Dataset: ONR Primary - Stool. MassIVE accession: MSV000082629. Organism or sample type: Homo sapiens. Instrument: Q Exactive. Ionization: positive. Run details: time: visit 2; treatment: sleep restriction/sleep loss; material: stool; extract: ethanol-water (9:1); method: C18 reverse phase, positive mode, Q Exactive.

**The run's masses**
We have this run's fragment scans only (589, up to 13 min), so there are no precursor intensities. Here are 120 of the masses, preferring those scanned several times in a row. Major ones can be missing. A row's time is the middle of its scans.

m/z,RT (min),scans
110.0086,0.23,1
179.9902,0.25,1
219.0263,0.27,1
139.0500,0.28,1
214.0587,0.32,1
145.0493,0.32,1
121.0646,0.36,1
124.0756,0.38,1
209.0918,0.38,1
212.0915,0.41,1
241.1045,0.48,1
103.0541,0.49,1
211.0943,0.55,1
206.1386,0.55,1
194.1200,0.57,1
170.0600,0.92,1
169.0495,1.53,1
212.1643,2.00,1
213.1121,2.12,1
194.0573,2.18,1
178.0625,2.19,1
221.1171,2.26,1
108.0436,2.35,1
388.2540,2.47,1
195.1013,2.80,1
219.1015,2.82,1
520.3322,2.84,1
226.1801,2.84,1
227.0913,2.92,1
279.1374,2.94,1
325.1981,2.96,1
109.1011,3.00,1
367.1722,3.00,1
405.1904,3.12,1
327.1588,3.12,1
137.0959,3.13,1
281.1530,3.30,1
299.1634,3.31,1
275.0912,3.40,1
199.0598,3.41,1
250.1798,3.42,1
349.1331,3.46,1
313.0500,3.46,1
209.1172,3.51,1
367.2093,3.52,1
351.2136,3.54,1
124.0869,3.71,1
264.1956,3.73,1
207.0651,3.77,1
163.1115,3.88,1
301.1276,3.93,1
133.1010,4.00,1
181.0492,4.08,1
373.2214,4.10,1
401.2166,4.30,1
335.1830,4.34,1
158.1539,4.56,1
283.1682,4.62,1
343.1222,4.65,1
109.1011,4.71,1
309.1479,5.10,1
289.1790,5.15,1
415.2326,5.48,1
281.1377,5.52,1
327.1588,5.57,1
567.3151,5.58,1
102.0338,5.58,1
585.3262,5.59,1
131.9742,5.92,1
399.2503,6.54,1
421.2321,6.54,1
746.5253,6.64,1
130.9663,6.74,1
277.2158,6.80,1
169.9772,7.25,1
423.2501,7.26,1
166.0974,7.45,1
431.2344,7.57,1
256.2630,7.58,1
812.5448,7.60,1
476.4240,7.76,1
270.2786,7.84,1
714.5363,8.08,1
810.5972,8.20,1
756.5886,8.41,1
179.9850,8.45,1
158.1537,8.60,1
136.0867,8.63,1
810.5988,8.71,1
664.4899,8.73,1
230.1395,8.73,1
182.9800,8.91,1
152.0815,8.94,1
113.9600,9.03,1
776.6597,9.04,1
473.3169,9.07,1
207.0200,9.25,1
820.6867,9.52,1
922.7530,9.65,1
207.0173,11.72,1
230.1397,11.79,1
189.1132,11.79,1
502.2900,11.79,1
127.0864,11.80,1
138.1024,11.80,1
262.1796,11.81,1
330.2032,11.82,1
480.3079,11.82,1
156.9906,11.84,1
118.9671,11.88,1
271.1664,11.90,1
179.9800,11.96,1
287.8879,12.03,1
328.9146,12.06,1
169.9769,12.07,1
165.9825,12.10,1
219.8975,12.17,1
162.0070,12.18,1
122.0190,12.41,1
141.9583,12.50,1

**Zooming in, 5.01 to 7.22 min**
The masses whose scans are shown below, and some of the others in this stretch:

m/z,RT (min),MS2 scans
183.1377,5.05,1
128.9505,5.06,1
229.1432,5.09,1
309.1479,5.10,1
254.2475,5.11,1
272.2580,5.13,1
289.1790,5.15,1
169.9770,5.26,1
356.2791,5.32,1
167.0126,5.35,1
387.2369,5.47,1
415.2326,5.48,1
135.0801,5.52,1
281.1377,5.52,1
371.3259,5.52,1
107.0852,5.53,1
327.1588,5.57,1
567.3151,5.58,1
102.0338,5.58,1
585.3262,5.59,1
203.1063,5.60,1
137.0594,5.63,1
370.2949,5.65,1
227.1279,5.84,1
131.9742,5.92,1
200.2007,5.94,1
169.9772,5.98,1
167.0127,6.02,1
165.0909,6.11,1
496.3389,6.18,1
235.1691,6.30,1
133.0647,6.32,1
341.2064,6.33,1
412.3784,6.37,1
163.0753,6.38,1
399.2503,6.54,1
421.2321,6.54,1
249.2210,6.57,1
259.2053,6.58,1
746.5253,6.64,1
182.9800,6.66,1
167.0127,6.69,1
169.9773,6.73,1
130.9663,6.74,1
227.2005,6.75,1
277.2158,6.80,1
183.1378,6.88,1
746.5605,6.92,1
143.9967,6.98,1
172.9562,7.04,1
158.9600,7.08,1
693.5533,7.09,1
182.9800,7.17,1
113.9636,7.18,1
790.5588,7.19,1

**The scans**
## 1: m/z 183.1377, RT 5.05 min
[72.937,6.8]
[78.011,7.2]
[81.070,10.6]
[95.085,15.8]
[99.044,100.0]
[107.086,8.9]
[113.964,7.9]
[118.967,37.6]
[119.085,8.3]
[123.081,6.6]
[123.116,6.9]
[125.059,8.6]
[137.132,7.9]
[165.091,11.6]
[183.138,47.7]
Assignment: C11H19O2+; most likely C11H18O2 as [M+H]+. No structure assigned.
Chance of each structure for C11H18O2 [M+H]+: 13% hexyl pent-4-ynoate, C#CCCC(=O)OCCCCCC | 87% not listed
Peaks: 183.138 = C11H19O2+ precursor | 137.132 = C10H17+ (loss of CH2O2) | 125.059 = C7H9O2+ (loss of C4H10) | 123.116 = C9H15+ (loss of C2H4O2) | 123.081 = C8H11O+ (loss of C3H8O) | 119.085 = C9H11+ | 107.086 = C8H11+ (loss of C3H8O2) | 99.044 = C5H7O2+ (loss of C6H12) | 95.085 = C7H11+ (loss of C4H8O2) | 81.070 = C6H9+

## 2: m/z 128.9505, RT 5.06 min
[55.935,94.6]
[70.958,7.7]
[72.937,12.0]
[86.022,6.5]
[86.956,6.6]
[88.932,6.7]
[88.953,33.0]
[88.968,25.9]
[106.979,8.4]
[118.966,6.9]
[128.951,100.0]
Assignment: Reads as inorganic or metal-containing ion.

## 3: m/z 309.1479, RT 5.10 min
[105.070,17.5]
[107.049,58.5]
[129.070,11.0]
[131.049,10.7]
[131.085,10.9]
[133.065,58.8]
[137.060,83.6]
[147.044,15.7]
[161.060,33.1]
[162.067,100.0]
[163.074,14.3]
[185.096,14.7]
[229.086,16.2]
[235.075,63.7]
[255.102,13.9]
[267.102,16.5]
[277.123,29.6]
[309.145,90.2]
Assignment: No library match. Formula candidates: C20H21O3+ 0.83. Assuming C20H21O3+: assigned product ions: 277.123 C19H17O2+, 267.102 C17H15O3+, 235.075 C16H11O2+, 229.086 C14H13O3+, 185.096 C13H13O+, 163.074 C10H11O2+, 161.060 C10H9O2+, 147.044 C9H7O2+, 137.060 C8H9O2+, 133.065 C9H9O+, 131.085 C10H11+, 131.049 C9H7O+, 129.070 C10H9+, 107.049 C7H7O+, 105.070 C8H9+. Neutral losses: C3H6 to 267.102.

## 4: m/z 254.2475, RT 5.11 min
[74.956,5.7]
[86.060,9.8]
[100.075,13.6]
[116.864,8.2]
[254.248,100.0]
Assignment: C16H32NO+; most likely C16H31NO as [M+H]+. No structure assigned.
Chance of each structure for C16H31NO [M+H]+: 11% N-dodecylcyclopropanecarboxamide, CCCCCCCCCCCCNC(=O)C1CC1 | 5% N-tridecylprop-2-enamide, C=CC(=O)NCCCCCCCCCCCCC | 84% not listed
Peaks: 254.248 = C16H32NO+ precursor | 100.075 = C5H10NO+ | 86.060 = C4H8NO+

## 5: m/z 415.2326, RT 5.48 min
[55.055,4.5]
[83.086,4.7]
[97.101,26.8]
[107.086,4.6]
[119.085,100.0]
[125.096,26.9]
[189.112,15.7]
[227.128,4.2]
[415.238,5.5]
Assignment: The ion is C21H35O8+. This scan alone may not settle the call.
Peaks: 227.128 = C12H19O4+ | 189.112 = C9H17O4+ | 125.096 = C8H13O+ | 119.085 = C9H11+ | 107.086 = C8H11+ | 97.101 = C7H13+ | 83.086 = C6H11+ | 55.055 = C4H7+

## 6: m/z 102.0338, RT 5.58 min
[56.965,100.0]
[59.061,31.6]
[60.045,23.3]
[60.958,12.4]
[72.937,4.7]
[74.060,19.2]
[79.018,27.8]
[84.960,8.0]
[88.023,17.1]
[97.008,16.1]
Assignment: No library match. Formula: undetermined.

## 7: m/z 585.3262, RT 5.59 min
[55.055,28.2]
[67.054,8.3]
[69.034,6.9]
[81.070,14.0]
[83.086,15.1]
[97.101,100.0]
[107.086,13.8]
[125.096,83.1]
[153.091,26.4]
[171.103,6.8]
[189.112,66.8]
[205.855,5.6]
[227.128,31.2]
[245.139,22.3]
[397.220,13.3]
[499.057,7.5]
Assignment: Best ion formula, uncertain: C30H49O11+.
Peaks: 245.139 = C12H21O5+ | 227.128 = C12H19O4+ | 189.112 = C9H17O4+ | 153.091 = C9H13O2+ | 125.096 = C8H13O+ | 107.086 = C8H11+ | 97.101 = C7H13+ | 83.086 = C6H11+ | 81.070 = C6H9+ | 69.034 = C4H5O+ | 67.054 = C5H7+ | 55.055 = C4H7+

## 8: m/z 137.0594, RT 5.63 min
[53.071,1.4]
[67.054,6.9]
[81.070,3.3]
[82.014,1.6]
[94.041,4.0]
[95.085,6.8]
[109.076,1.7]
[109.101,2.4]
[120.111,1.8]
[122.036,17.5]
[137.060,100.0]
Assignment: C8H9O2+; most likely C8H8O2 as [M+H]+. No structure assigned.
Peaks: 137.060 = C8H9O2+ precursor | 122.036 = C7H6O2+• | 94.041 = C6H6O+• | 81.070 = C6H9+ (loss of C2O2) | 67.054 = C5H7+ (loss of C3H2O2)

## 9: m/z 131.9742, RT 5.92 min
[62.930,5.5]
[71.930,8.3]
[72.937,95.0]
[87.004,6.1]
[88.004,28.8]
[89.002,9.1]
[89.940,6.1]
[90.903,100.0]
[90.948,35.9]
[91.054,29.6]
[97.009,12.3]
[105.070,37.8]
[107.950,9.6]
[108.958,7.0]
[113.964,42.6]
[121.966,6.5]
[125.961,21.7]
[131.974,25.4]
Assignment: Reads as inorganic or metal-containing ion.

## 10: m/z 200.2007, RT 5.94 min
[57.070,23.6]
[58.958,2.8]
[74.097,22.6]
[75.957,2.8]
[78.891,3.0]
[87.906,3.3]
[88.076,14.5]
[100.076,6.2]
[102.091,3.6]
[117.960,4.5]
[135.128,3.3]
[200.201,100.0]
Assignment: C12H26NO+; most likely C12H25NO as [M+H]+. No structure assigned.
Chance of each structure for C12H25NO [M+H]+: 23% N,N-diethyloctanamide, CCCCCCCC(=O)N(CC)CC | 4% Dodecanamide, CCCCCCCCCCCC(N)=O | 73% not listed
Peaks: 200.201 = C12H26NO+ precursor | 102.091 = C5H12NO+ (loss of C7H14) | 100.076 = C5H10NO+ | 88.076 = C4H10NO+ | 74.097 = C4H12N+ | 57.070 = C4H9+

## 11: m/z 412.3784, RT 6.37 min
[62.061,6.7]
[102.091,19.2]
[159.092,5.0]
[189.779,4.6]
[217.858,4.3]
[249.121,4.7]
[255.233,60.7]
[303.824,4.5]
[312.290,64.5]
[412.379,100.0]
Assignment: C25H50NO3+; most likely C25H49NO3 as [M+H]+. No structure assigned. Likely class: Fatty Acyls.
Chance of each structure for C25H49NO3 [M+H]+: 18% CCCCCCCCCCCCCC(=O)OCCN1C(C)(C)CC(O)CC1(C)C (in silico) | 82% not listed
Peaks: 412.379 = C25H50NO3+ precursor | 312.290 = C19H38NO2+ | 102.091 = C5H12NO+ | 62.061 = C2H8NO+

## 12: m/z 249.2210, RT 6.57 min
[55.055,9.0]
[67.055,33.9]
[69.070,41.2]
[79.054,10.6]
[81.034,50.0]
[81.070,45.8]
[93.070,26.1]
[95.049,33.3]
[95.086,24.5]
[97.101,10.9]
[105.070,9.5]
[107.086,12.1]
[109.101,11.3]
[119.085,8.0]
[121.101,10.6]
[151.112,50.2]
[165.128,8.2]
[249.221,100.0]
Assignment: Level 3: related to FA 18:3;O, with -CH2O2 (-46.0055 Da). That gives C17H28O ([M+H]+). Treat the relationship as a lead only.
Peaks: 249.221 = C17H29O+ precursor | 165.128 = C11H17O+ (loss of C6H12) | 151.112 = C10H15O+ (loss of C7H14) | 121.101 = C9H13+ | 119.085 = C9H11+ | 109.101 = C8H13+ | 107.086 = C8H11+ | 105.070 = C8H9+ | 97.101 = C7H13+ | 95.086 = C7H11+ | 95.049 = C6H7O+ | 93.070 = C7H9+ | 81.070 = C6H9+ | 81.034 = C5H5O+ | 79.054 = C6H7+ | 69.070 = C5H9+ | 67.055 = C5H7+ | 55.055 = C4H7+

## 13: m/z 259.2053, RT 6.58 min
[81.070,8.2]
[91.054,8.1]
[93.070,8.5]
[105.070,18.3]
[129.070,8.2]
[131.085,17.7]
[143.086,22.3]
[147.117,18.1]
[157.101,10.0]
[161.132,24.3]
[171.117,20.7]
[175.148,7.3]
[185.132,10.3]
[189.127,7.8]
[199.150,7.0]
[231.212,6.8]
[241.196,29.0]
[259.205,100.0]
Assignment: The ion is C18H27O+. Likely class: Fatty Acyls.
Peaks: 259.205 = C18H27O+ precursor | 241.196 = C18H25+ (loss of H2O) | 189.127 = C13H17O+ (loss of C5H10) | 185.132 = C14H17+ (loss of C4H10O) | 175.148 = C13H19+ (loss of C5H8O) | 171.117 = C13H15+ (loss of C5H12O) | 161.132 = C12H17+ (loss of C6H10O) | 157.101 = C12H13+ | 147.117 = C11H15+ | 143.086 = C11H11+ | 131.085 = C10H11+ | 129.070 = C10H9+ | 105.070 = C8H9+ | 93.070 = C7H9+ | 91.054 = C7H7+ | 81.070 = C6H9+

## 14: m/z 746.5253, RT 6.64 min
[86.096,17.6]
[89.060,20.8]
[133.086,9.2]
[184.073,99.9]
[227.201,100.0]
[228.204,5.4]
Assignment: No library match. Formula: undetermined. Low-mass fragments fit 133.086 C6H13O3+, 89.060 C4H9O2+, 86.096 C5H12N+.

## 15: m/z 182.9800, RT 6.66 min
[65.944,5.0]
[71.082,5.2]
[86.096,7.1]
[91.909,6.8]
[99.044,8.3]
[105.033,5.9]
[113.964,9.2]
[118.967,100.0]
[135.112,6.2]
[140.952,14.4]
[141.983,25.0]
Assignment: Reads as inorganic or metal-containing ion.

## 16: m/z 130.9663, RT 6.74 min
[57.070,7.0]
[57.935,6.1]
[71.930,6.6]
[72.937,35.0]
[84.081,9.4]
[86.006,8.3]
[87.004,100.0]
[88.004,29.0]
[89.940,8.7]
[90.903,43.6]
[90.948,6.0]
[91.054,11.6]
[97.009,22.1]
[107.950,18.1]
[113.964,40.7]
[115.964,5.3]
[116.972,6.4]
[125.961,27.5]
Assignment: Reads as inorganic or metal-containing ion.

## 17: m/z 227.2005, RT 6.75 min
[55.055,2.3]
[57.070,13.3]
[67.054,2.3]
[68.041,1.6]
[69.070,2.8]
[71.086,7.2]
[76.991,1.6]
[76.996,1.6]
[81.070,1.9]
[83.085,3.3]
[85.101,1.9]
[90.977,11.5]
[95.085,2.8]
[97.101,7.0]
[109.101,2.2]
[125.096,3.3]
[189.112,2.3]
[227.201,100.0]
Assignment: The ion is C14H27O2+.
Peaks: 227.201 = C14H27O2+ precursor | 125.096 = C8H13O+ | 109.101 = C8H13+ | 97.101 = C7H13+ | 95.085 = C7H11+ | 85.101 = C6H13+ | 83.085 = C6H11+ | 81.070 = C6H9+ | 71.086 = C5H11+ | 69.070 = C5H9+ | 67.054 = C5H7+ | 57.070 = C4H9+ | 55.055 = C4H7+

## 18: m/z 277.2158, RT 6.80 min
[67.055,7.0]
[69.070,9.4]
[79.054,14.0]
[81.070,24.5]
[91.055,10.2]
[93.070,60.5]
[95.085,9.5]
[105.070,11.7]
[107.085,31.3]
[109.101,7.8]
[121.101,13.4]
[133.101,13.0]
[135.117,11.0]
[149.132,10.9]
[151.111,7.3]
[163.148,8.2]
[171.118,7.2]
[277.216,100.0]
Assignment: Likely the lipid FA 18:3;O (C18H30O3, [M+H-H2O]+).
Peaks: 277.216 = C18H29O2+ precursor | 163.148 = C12H19+ | 151.111 = C10H15O+ | 149.132 = C11H17+ | 135.117 = C10H15+ | 133.101 = C10H13+ | 121.101 = C9H13+ | 109.101 = C8H13+ | 107.085 = C8H11+ | 105.070 = C8H9+ | 95.085 = C7H11+ | 93.070 = C7H9+ | 91.055 = C7H7+ | 81.070 = C6H9+ | 79.054 = C6H7+ | 69.070 = C5H9+ | 67.055 = C5H7+

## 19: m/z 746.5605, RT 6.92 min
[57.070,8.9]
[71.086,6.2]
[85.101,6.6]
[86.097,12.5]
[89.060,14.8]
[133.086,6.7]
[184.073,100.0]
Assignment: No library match. Formula: undetermined. Low-mass fragments fit 133.086 C6H13O3+, 89.060 C4H9O2+, 86.097 C5H12N+, 85.101 C6H13+, 71.086 C5H11+.

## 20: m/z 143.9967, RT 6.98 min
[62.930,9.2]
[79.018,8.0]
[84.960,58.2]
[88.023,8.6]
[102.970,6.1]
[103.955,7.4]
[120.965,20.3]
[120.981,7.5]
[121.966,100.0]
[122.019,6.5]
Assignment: Reads as inorganic or metal-containing ion.

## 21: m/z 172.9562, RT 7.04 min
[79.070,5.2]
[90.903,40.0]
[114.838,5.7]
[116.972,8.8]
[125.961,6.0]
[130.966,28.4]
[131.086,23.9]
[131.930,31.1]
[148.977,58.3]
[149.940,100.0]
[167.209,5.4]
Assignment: Reads as inorganic or metal-containing ion.

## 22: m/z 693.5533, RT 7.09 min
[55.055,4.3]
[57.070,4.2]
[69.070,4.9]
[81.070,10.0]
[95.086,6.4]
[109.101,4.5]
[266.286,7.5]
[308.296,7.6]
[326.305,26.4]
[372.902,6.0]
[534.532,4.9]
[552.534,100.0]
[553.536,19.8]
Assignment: C37H78N2O7P+; most likely C37H77N2O7P as [M+H]+. No structure assigned. Likely class: Organic phosphoric acids and derivatives.
Peaks: 552.534 = C35H70NO3+ | 326.305 = C20H40NO2+ | 109.101 = C8H13+ | 95.086 = C7H11+ | 81.070 = C6H9+ | 69.070 = C5H9+ | 57.070 = C4H9+ | 55.055 = C4H7+

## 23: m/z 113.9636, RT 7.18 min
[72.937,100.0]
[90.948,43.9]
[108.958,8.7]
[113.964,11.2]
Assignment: Likely iron adduct ion: FeC2H4NO+.

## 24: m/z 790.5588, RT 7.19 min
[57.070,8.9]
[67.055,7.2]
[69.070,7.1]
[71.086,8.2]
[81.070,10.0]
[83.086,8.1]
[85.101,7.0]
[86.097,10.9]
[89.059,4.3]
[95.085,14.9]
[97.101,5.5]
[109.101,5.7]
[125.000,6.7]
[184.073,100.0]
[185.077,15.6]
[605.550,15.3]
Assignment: C42H81NO10P+; most likely C42H80NO10P as [M+H]+. No structure assigned. Likely class: Glycerophospholipids.
Peaks: 605.550 = C39H73O4+ | 184.073 = C5H15NO4P+ | 125.000 = C2H6O4P+ | 109.101 = C8H13+ | 97.101 = C7H13+ | 95.085 = C7H11+ | 86.097 = C5H12N+ | 85.101 = C6H13+ | 83.086 = C6H11+ | 81.070 = C6H9+ | 71.086 = C5H11+ | 69.070 = C5H9+ | 67.055 = C5H7+ | 57.070 = C4H9+

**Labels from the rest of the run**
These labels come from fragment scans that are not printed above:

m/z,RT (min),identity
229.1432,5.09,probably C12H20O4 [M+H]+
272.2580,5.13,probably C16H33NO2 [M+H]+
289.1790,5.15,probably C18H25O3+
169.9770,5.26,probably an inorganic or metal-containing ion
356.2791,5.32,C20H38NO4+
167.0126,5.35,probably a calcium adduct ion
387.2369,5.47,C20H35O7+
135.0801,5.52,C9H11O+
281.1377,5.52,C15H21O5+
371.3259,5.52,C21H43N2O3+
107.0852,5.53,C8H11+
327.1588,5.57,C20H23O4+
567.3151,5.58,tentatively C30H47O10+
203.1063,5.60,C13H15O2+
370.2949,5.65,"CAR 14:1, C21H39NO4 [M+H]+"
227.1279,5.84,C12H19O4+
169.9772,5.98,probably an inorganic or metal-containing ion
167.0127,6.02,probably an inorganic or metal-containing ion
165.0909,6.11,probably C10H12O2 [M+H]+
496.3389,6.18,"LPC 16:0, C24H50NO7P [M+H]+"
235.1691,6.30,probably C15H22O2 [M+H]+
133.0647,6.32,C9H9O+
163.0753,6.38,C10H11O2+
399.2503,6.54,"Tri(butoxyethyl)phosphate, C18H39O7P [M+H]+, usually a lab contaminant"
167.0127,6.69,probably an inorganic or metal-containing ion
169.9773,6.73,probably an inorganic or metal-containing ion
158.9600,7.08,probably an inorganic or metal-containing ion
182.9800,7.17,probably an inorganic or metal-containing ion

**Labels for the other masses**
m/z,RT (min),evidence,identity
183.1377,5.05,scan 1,probably C11H18O2 [M+H]+
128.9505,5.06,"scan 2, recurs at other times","probably an inorganic or metal-containing ion (perhaps background, or a peak's tail)"
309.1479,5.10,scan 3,unknown
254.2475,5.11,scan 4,probably C16H31NO [M+H]+
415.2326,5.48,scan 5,probably C21H35O8+
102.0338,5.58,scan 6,unknown
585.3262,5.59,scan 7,tentatively C30H49O11+
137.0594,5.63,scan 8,probably C8H8O2 [M+H]+
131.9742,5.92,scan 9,probably an inorganic or metal-containing ion
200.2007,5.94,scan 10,probably C12H25NO [M+H]+
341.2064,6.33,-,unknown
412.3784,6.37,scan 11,probably C25H49NO3 [M+H]+
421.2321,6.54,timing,"probably [M+Na]+ of the molecule that gives 399.2503 (Tri(butoxyethyl)phosphate), usually a lab contaminant"
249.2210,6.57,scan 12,probably C17H28O [M+H]+
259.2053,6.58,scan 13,C18H27O+
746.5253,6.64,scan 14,unknown
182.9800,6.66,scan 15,probably an inorganic or metal-containing ion
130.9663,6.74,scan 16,probably an inorganic or metal-containing ion
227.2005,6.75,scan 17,C14H27O2+
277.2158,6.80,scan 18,"likely FA 18:3;O, C18H30O3 [M+H-H2O]+"
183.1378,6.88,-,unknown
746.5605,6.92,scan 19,unknown
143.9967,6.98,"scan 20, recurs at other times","probably an inorganic or metal-containing ion (perhaps background, or a peak's tail)"
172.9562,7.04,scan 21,probably an inorganic or metal-containing ion
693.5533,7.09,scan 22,probably C37H77N2O7P [M+H]+
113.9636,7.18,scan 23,probably an iron adduct ion
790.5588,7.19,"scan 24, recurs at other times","probably C42H80NO10P [M+H]+ (perhaps background, or a peak's tail)"

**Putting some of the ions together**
- At 6.54 min, 2 masses probably come from one molecule, Tri(butoxyethyl)phosphate (C18H39O7P), usually a lab contaminant: 399.2503 [M+H]+ and 421.2321 [M+Na]+.